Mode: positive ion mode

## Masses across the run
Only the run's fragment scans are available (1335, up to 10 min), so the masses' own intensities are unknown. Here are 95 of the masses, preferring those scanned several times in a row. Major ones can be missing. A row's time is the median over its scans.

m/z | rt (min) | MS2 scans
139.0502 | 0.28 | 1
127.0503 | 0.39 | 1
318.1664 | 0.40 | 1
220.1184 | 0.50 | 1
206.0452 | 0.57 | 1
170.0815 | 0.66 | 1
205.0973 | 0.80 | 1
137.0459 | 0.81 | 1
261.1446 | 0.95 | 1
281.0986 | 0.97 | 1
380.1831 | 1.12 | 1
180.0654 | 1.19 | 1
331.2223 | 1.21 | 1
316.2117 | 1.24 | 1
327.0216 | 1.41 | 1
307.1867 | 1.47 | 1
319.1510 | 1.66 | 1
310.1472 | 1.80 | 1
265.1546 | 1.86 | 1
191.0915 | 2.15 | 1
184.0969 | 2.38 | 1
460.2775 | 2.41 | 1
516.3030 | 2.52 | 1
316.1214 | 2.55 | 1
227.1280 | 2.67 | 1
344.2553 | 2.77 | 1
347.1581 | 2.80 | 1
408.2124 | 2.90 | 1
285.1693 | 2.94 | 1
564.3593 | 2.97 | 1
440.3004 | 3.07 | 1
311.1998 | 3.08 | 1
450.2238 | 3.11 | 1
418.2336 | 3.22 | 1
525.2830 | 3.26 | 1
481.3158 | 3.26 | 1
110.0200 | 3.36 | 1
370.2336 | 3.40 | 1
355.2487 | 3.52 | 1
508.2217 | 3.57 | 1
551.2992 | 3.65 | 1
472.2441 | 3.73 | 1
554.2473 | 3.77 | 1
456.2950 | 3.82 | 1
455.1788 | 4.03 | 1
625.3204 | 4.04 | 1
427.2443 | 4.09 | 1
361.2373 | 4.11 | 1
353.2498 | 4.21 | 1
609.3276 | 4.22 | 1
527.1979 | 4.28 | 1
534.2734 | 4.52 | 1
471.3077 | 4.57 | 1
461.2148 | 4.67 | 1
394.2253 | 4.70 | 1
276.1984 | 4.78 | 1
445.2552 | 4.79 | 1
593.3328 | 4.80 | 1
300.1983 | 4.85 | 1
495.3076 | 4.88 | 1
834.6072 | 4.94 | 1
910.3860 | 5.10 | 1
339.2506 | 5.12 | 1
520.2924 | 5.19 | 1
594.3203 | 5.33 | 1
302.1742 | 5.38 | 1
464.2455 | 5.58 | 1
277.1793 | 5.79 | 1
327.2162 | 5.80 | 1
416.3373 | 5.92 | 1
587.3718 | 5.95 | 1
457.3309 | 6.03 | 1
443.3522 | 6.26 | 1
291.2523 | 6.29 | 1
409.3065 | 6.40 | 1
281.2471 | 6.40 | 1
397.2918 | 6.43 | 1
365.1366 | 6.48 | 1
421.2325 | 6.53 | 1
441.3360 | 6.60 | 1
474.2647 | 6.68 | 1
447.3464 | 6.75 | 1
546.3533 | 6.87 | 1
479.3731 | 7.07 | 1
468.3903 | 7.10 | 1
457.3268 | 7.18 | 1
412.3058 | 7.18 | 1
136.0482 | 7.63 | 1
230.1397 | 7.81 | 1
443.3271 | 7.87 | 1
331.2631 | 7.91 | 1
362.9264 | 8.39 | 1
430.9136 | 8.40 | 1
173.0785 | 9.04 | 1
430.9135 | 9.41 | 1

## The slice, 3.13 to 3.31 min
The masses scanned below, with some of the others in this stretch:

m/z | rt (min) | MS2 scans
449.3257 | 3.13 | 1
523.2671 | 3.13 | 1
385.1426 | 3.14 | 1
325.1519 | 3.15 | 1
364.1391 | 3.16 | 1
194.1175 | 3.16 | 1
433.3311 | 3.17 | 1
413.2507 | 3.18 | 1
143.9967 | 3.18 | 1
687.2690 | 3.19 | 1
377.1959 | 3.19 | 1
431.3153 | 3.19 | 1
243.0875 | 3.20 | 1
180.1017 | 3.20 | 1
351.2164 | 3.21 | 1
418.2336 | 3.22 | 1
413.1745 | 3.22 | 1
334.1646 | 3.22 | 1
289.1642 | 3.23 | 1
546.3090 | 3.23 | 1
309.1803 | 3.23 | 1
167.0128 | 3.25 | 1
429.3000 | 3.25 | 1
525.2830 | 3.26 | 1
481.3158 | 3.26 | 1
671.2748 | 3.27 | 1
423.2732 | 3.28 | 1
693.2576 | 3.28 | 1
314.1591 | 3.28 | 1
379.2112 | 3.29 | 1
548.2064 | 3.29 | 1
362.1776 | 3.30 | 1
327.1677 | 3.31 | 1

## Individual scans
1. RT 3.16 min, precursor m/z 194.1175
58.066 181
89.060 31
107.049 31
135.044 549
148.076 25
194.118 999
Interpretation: Tentatively (4-carboxyphenyl)methyl-trimethylazanium, C[N+](C)(C)Cc1ccc(C(=O)O)cc1 (C11H16NO2, [M]+).
Peak formulas, by exact mass:
  194.118 C11H16NO2+ (precursor)
  148.076 C9H10NO+ loss of C2H6O
  135.044 C8H7O2+ loss of C3H9N
  107.049 C7H7O+ loss of C4H9NO
  58.066 C3H8N+
Ranked candidates for C11H16NO2 [M]+:
  (4-carboxyphenyl)methyl-trimethylazanium, C[N+](C)(C)Cc1ccc(C(=O)O)cc1, p=0.57
  (3-carboxyphenyl)methyl-trimethylazanium, C[N+](C)(C)Cc1cccc(C(=O)O)c1, p=0.06
  something else, p=0.37

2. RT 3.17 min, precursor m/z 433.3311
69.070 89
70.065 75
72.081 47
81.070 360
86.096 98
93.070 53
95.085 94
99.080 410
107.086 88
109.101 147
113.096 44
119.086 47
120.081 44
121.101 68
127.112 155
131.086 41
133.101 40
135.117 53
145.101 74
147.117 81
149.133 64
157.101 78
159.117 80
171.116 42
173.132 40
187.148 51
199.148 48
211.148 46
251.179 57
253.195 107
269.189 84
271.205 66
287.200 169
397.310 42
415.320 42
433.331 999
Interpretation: Neutral losses: H2O to 415.320, 2 H2O to 397.310. Low-mass fragments fit 173.132 C13H17+, 171.116 C13H15+, 159.117 C12H15+, 157.101 C12H13+, 149.133 C11H17+, 147.117 C11H15+, 145.101 C11H13+, 135.117 C10H15+, 133.101 C10H13+, 131.086 C10H11+, 127.112 C8H15O+, 121.101 C9H13+, 120.081 C8H10N+, 119.086 C9H11+, 113.096 C7H13O+, 109.101 C8H13+, 107.086 C8H11+, 99.080 C6H11O+, 95.085 C7H11+, 93.070 C7H9+, 86.096 C5H12N+, 81.070 C6H9+, 72.081 C4H10N+, 70.065 C4H8N+, 69.070 C5H9+. Often a marker: 86.096 (leucine or isoleucine immonium), 70.065 (proline immonium); isomers are possible.

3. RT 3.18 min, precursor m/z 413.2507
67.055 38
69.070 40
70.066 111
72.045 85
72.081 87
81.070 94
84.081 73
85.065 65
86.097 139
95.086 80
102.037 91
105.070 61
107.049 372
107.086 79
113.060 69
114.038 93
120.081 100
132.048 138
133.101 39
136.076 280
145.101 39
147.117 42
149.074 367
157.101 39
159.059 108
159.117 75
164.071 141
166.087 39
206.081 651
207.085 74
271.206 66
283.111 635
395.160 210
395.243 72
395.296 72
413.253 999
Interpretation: Low-mass fragments fit 159.117 C12H15+, 157.101 C12H13+, 147.117 C11H15+, 145.101 C11H13+, 136.076 C8H10NO+, 133.101 C10H13+, 120.081 C8H10N+, 113.060 C6H9O2+, 107.086 C8H11+, 107.049 C7H7O+, 105.070 C8H9+, 95.086 C7H11+, 86.097 C5H12N+, 85.065 C5H9O+, 84.081 C5H10N+, 81.070 C6H9+, 72.081 C4H10N+, 72.045 C3H6NO+, 70.066 C4H8N+, 69.070 C5H9+, 67.055 C5H7+. Often a marker: 136.076 (tyrosine immonium), 120.081 (phenylalanine immonium), 86.097 (leucine or isoleucine immonium); isomers are possible.

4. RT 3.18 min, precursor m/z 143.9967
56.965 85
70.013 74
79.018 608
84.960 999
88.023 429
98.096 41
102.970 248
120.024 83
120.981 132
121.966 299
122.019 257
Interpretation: Reads as inorganic or metal-containing ion. This scan alone may not settle the call.

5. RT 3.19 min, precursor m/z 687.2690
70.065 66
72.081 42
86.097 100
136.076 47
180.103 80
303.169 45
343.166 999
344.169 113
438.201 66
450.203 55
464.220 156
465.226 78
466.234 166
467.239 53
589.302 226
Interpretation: Low-mass fragments fit 86.097 C5H12N+, 70.065 C4H8N+.

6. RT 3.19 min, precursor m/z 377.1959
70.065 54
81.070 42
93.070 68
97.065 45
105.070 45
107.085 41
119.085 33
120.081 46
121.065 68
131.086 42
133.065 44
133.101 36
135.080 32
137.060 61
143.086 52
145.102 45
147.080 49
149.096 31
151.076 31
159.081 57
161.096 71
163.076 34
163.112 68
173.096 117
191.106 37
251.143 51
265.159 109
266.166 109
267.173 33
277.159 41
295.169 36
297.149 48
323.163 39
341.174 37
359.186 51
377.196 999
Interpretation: Neutral losses: H2O to 359.186, 2 H2O to 341.174. Low-mass fragments fit 163.112 C11H15O+, 149.096 C10H13O+, 145.102 C11H13+, 143.086 C11H11+, 135.080 C9H11O+, 133.101 C10H13+, 131.086 C10H11+, 121.065 C8H9O+, 120.081 C8H10N+, 119.085 C9H11+, 107.085 C8H11+, 105.070 C8H9+, 97.065 C6H9O+, 93.070 C7H9+, 81.070 C6H9+, 70.065 C4H8N+. Often a marker: 120.081 (phenylalanine immonium), 70.065 (proline immonium); isomers are possible.

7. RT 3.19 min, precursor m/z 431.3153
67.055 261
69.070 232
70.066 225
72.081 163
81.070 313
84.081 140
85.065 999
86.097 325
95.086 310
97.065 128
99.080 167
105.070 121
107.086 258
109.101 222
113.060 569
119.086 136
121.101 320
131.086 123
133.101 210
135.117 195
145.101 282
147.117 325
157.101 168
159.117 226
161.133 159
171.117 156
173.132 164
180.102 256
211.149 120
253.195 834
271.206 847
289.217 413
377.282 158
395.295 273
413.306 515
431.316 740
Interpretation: Neutral losses: H2O to 413.306, 2 H2O to 395.295. Low-mass fragments fit 173.132 C13H17+, 171.117 C13H15+, 161.133 C12H17+, 159.117 C12H15+, 157.101 C12H13+, 147.117 C11H15+, 145.101 C11H13+, 135.117 C10H15+, 133.101 C10H13+, 131.086 C10H11+, 121.101 C9H13+, 119.086 C9H11+, 113.060 C6H9O2+, 109.101 C8H13+, 107.086 C8H11+, 105.070 C8H9+, 99.080 C6H11O+, 97.065 C6H9O+, 95.086 C7H11+, 86.097 C5H12N+, 85.065 C5H9O+, 84.081 C5H10N+, 81.070 C6H9+, 72.081 C4H10N+, 70.066 C4H8N+, 69.070 C5H9+, 67.055 C5H7+. Often a marker: 86.097 (leucine or isoleucine immonium), 70.066 (proline immonium); isomers are possible.

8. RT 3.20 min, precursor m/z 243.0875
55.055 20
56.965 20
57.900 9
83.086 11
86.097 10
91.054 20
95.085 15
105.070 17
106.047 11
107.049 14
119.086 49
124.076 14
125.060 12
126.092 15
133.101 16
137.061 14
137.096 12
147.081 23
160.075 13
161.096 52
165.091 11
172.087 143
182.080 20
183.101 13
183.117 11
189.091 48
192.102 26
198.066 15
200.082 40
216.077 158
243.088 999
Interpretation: Likely lumichrome, Cc1cc2nc3[nH]c(=O)[nH]c(=O)c3nc2cc1C (C12H10N4O2, [M+H]+). Class: Pteridines and derivatives.
Peak formulas, by exact mass:
  243.088 C12H11N4O2+ (precursor)
  216.077 C11H10N3O2+ loss of HCN
  200.082 C11H10N3O+ loss of HNCO
  198.066 C11H8N3O+ loss of CH3NO
  172.087 C10H10N3+ loss of C2HNO2
  160.075 C10H10NO+ loss of C2HN3O
  147.081 C10H11O+ loss of C2N4O
  137.061 C8H9O2+
  119.086 C9H11+
  107.049 C7H7O+
  105.070 C8H9+
  91.054 C7H7+
  55.055 C4H7+
Ranked candidates for C12H10N4O2 [M+H]+:
  lumichrome, Cc1cc2nc3[nH]c(=O)[nH]c(=O)c3nc2cc1C, p=0.74
  8,9-dimethyl-1H-pyrimido[5,4-c]cinnoline-2,4-dione, Cc1cc2nnc3c(=O)[nH]c(=O)[nH]c3c2cc1C, p=0.05
  something else, p=0.21

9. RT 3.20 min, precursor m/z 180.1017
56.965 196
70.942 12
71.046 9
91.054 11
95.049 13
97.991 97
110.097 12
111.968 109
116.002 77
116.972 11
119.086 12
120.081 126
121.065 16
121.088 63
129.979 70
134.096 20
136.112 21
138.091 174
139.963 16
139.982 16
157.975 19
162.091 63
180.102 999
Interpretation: Ion formula C10H14NO2+; adduct and structure open.

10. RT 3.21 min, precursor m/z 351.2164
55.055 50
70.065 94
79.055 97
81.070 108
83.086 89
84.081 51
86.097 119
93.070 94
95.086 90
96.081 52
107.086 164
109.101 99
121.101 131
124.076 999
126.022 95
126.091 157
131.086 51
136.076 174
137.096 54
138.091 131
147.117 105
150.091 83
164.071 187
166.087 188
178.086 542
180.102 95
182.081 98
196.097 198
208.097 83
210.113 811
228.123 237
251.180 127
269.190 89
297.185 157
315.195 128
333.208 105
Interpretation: Neutral losses: 2 H2O to 315.195, 3 H2O to 297.185. Low-mass fragments fit 150.091 C9H12NO+, 147.117 C11H15+, 138.091 C8H12NO+, 137.096 C9H13O+, 131.086 C10H11+, 124.076 C7H10NO+, 121.101 C9H13+, 109.101 C8H13+, 107.086 C8H11+, 96.081 C6H10N+, 95.086 C7H11+, 93.070 C7H9+, 86.097 C5H12N+, 84.081 C5H10N+, 83.086 C6H11+, 81.070 C6H9+, 79.055 C6H7+, 70.065 C4H8N+, 55.055 C4H7+.

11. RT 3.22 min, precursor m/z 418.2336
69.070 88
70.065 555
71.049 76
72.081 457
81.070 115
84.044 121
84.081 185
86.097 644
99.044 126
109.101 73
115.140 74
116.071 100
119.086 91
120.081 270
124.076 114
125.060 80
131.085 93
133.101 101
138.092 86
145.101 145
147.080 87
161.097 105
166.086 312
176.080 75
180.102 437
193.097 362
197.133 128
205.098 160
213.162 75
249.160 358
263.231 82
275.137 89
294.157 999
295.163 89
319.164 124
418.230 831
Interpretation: Candidate ion formulas, none certain: C22H32N3O5+ 0.60. The first would be C22H31N3O5 as [M+H]+. Assuming C22H32N3O5+: fragment formulas: 319.164 C17H23N2O4+, 249.160 C14H21N2O2+, 205.098 C11H13N2O2+, 197.133 C15H17+, 193.097 C10H13N2O2+, 180.102 C10H14NO2+, 166.086 C9H12NO2+, 161.097 C11H13O+, 147.080 C10H11O+, 145.101 C11H13+, 138.092 C8H12NO+, 133.101 C10H13+, 131.085 C10H11+, 125.060 C7H9O2+, 124.076 C7H10NO+, 120.081 C8H10N+, 119.086 C9H11+, 116.071 C5H10NO2+, 109.101 C8H13+, 99.044 C5H7O2+, 86.097 C5H12N+, 84.081 C5H10N+, 84.044 C4H6NO+, 81.070 C6H9+, 72.081 C4H10N+, 71.049 C4H7O+, 70.065 C4H8N+, 69.070 C5H9+.

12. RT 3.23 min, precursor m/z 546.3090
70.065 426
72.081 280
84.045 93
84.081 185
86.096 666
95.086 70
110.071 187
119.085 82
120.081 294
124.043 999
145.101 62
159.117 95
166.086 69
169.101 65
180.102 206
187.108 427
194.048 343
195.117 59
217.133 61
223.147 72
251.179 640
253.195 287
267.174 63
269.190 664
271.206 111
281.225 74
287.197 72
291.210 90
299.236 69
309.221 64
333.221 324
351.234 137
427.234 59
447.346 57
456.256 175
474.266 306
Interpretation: Best ion formula, uncertain: C30H44NO8+. This spectrum alone may not be enough to confirm it.
Peak formulas, by exact mass:
  474.266 C30H36NO4+
  427.234 C22H35O8+
  351.234 C24H31O2+
  333.221 C24H29O+
  309.221 C22H29O+
  299.236 C21H31O+
  291.210 C22H27+
  271.206 C19H27O+
  269.190 C19H25O+
  267.174 C19H23O+
  253.195 C19H25+
  251.179 C19H23+
  195.117 C15H15+
  180.102 C10H14NO2+
  169.101 C13H13+
  166.086 C9H12NO2+
  159.117 C12H15+
  145.101 C11H13+
  119.085 C9H11+
  95.086 C7H11+

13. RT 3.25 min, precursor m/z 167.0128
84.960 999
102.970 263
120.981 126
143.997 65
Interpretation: Reads as inorganic or metal-containing ion.

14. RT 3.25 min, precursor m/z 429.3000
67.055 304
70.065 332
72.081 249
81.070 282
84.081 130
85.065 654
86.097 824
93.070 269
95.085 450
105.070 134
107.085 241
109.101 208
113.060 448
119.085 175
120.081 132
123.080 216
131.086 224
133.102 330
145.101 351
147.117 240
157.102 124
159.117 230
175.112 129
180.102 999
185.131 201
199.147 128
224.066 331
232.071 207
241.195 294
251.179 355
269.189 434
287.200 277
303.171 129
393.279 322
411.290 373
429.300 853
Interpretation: Neutral losses: H2O to 411.290, 2 H2O to 393.279. Low-mass fragments fit 159.117 C12H15+, 157.102 C12H13+, 147.117 C11H15+, 145.101 C11H13+, 133.102 C10H13+, 131.086 C10H11+, 120.081 C8H10N+, 119.085 C9H11+, 113.060 C6H9O2+, 109.101 C8H13+, 107.085 C8H11+, 105.070 C8H9+, 95.085 C7H11+, 93.070 C7H9+, 86.097 C5H12N+, 85.065 C5H9O+, 84.081 C5H10N+, 81.070 C6H9+, 72.081 C4H10N+, 70.065 C4H8N+, 67.055 C5H7+. Often a marker: 86.097 (leucine or isoleucine immonium), 70.065 (proline immonium); isomers are possible.

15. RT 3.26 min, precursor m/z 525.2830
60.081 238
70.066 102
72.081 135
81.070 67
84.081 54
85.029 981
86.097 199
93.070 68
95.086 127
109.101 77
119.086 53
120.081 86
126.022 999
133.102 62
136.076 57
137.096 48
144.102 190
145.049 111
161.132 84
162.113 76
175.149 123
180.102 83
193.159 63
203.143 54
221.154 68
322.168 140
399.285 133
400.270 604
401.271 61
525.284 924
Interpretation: Low-mass fragments fit 162.113 C7H16NO3+, 161.132 C12H17+, 144.102 C7H14NO2+, 133.102 C10H13+, 120.081 C8H10N+, 119.086 C9H11+, 109.101 C8H13+, 95.086 C7H11+, 93.070 C7H9+, 86.097 C5H12N+, 85.029 C4H5O2+, 84.081 C5H10N+, 81.070 C6H9+, 72.081 C4H10N+, 70.066 C4H8N+, 60.081 C3H10N+. Often a marker: 86.097 (leucine or isoleucine immonium), 85.029 (the acylcarnitine marker); isomers are possible.

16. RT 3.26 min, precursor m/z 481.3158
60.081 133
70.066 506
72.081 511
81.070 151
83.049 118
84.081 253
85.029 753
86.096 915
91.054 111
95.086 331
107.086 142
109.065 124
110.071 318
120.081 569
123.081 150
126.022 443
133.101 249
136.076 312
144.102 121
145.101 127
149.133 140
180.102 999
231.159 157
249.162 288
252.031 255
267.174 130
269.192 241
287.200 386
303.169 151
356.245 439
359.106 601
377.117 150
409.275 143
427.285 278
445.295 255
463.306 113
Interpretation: Neutral losses: H2O to 463.306, 2 H2O to 445.295, 3 H2O to 427.285. Low-mass fragments fit 149.133 C11H17+, 145.101 C11H13+, 144.102 C7H14NO2+, 136.076 C8H10NO+, 133.101 C10H13+, 123.081 C8H11O+, 120.081 C8H10N+, 110.071 C5H8N3+, 109.065 C7H9O+, 107.086 C8H11+, 95.086 C7H11+, 91.054 C7H7+, 86.096 C5H12N+, 85.029 C4H5O2+, 84.081 C5H10N+, 83.049 C5H7O+, 81.070 C6H9+, 72.081 C4H10N+, 70.066 C4H8N+, 60.081 C3H10N+. Often a marker: 136.076 (tyrosine immonium), 120.081 (phenylalanine immonium), 110.071 (histidine immonium); isomers are possible.

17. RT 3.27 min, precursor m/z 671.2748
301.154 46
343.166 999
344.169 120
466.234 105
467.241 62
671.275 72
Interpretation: Candidate ion formulas, none certain: C41H39N2O7+ 0.09.

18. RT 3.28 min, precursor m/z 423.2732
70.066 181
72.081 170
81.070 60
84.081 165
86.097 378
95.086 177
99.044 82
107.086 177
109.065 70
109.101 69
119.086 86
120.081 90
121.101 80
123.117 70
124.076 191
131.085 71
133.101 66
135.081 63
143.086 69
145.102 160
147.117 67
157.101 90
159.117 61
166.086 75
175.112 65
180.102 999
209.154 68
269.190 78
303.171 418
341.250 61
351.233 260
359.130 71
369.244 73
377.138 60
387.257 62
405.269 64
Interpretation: Low-mass fragments fit 159.117 C12H15+, 157.101 C12H13+, 147.117 C11H15+, 145.102 C11H13+, 143.086 C11H11+, 135.081 C9H11O+, 133.101 C10H13+, 131.085 C10H11+, 124.076 C7H10NO+, 123.117 C9H15+, 121.101 C9H13+, 120.081 C8H10N+, 119.086 C9H11+, 109.101 C8H13+, 109.065 C7H9O+, 107.086 C8H11+, 99.044 C5H7O2+, 95.086 C7H11+, 86.097 C5H12N+, 84.081 C5H10N+, 81.070 C6H9+, 72.081 C4H10N+, 70.066 C4H8N+. Often a marker: 86.097 (leucine or isoleucine immonium), 84.081 (lysine or pipecolate immonium), 70.066 (proline immonium); isomers are possible.

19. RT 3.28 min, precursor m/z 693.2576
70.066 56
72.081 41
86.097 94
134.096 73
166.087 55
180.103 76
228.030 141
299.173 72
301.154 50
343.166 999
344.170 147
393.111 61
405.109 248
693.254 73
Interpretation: Low-mass fragments fit 166.087 C9H12NO2+, 134.096 C9H12N+, 86.097 C5H12N+, 70.066 C4H8N+.

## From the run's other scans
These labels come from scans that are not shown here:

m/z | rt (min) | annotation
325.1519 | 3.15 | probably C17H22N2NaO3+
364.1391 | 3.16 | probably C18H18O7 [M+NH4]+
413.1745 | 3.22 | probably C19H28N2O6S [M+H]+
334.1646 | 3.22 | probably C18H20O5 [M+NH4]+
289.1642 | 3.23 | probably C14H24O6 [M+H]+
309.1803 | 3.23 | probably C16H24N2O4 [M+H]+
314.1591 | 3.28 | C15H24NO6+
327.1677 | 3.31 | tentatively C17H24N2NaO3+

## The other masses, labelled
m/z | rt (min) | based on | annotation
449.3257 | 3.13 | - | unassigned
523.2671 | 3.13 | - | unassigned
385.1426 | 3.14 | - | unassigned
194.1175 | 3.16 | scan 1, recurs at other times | tentatively (4-carboxyphenyl)methyl-trimethylazanium, C11H16NO2 [M]+, usually a lab contaminant (perhaps background, or a peak's tail)
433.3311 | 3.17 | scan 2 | unassigned
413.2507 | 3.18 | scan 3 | unassigned
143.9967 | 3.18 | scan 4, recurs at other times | probably an inorganic or metal-containing ion (perhaps background, or a peak's tail)
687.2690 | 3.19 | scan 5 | unassigned
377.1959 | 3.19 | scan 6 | unassigned
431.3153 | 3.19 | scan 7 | unassigned
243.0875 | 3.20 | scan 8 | likely lumichrome, C12H10N4O2 [M+H]+
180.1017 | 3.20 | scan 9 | probably C10H14NO2+
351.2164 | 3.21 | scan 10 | unassigned
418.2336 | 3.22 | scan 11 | unassigned
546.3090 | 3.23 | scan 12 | tentatively C30H44NO8+
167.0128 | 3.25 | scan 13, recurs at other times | probably an inorganic or metal-containing ion (perhaps background, or a peak's tail)
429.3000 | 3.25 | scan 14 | unassigned
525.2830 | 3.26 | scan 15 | unassigned
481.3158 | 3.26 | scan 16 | unassigned
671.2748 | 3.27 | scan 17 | unassigned
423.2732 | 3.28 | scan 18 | unassigned
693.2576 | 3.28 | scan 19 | unassigned
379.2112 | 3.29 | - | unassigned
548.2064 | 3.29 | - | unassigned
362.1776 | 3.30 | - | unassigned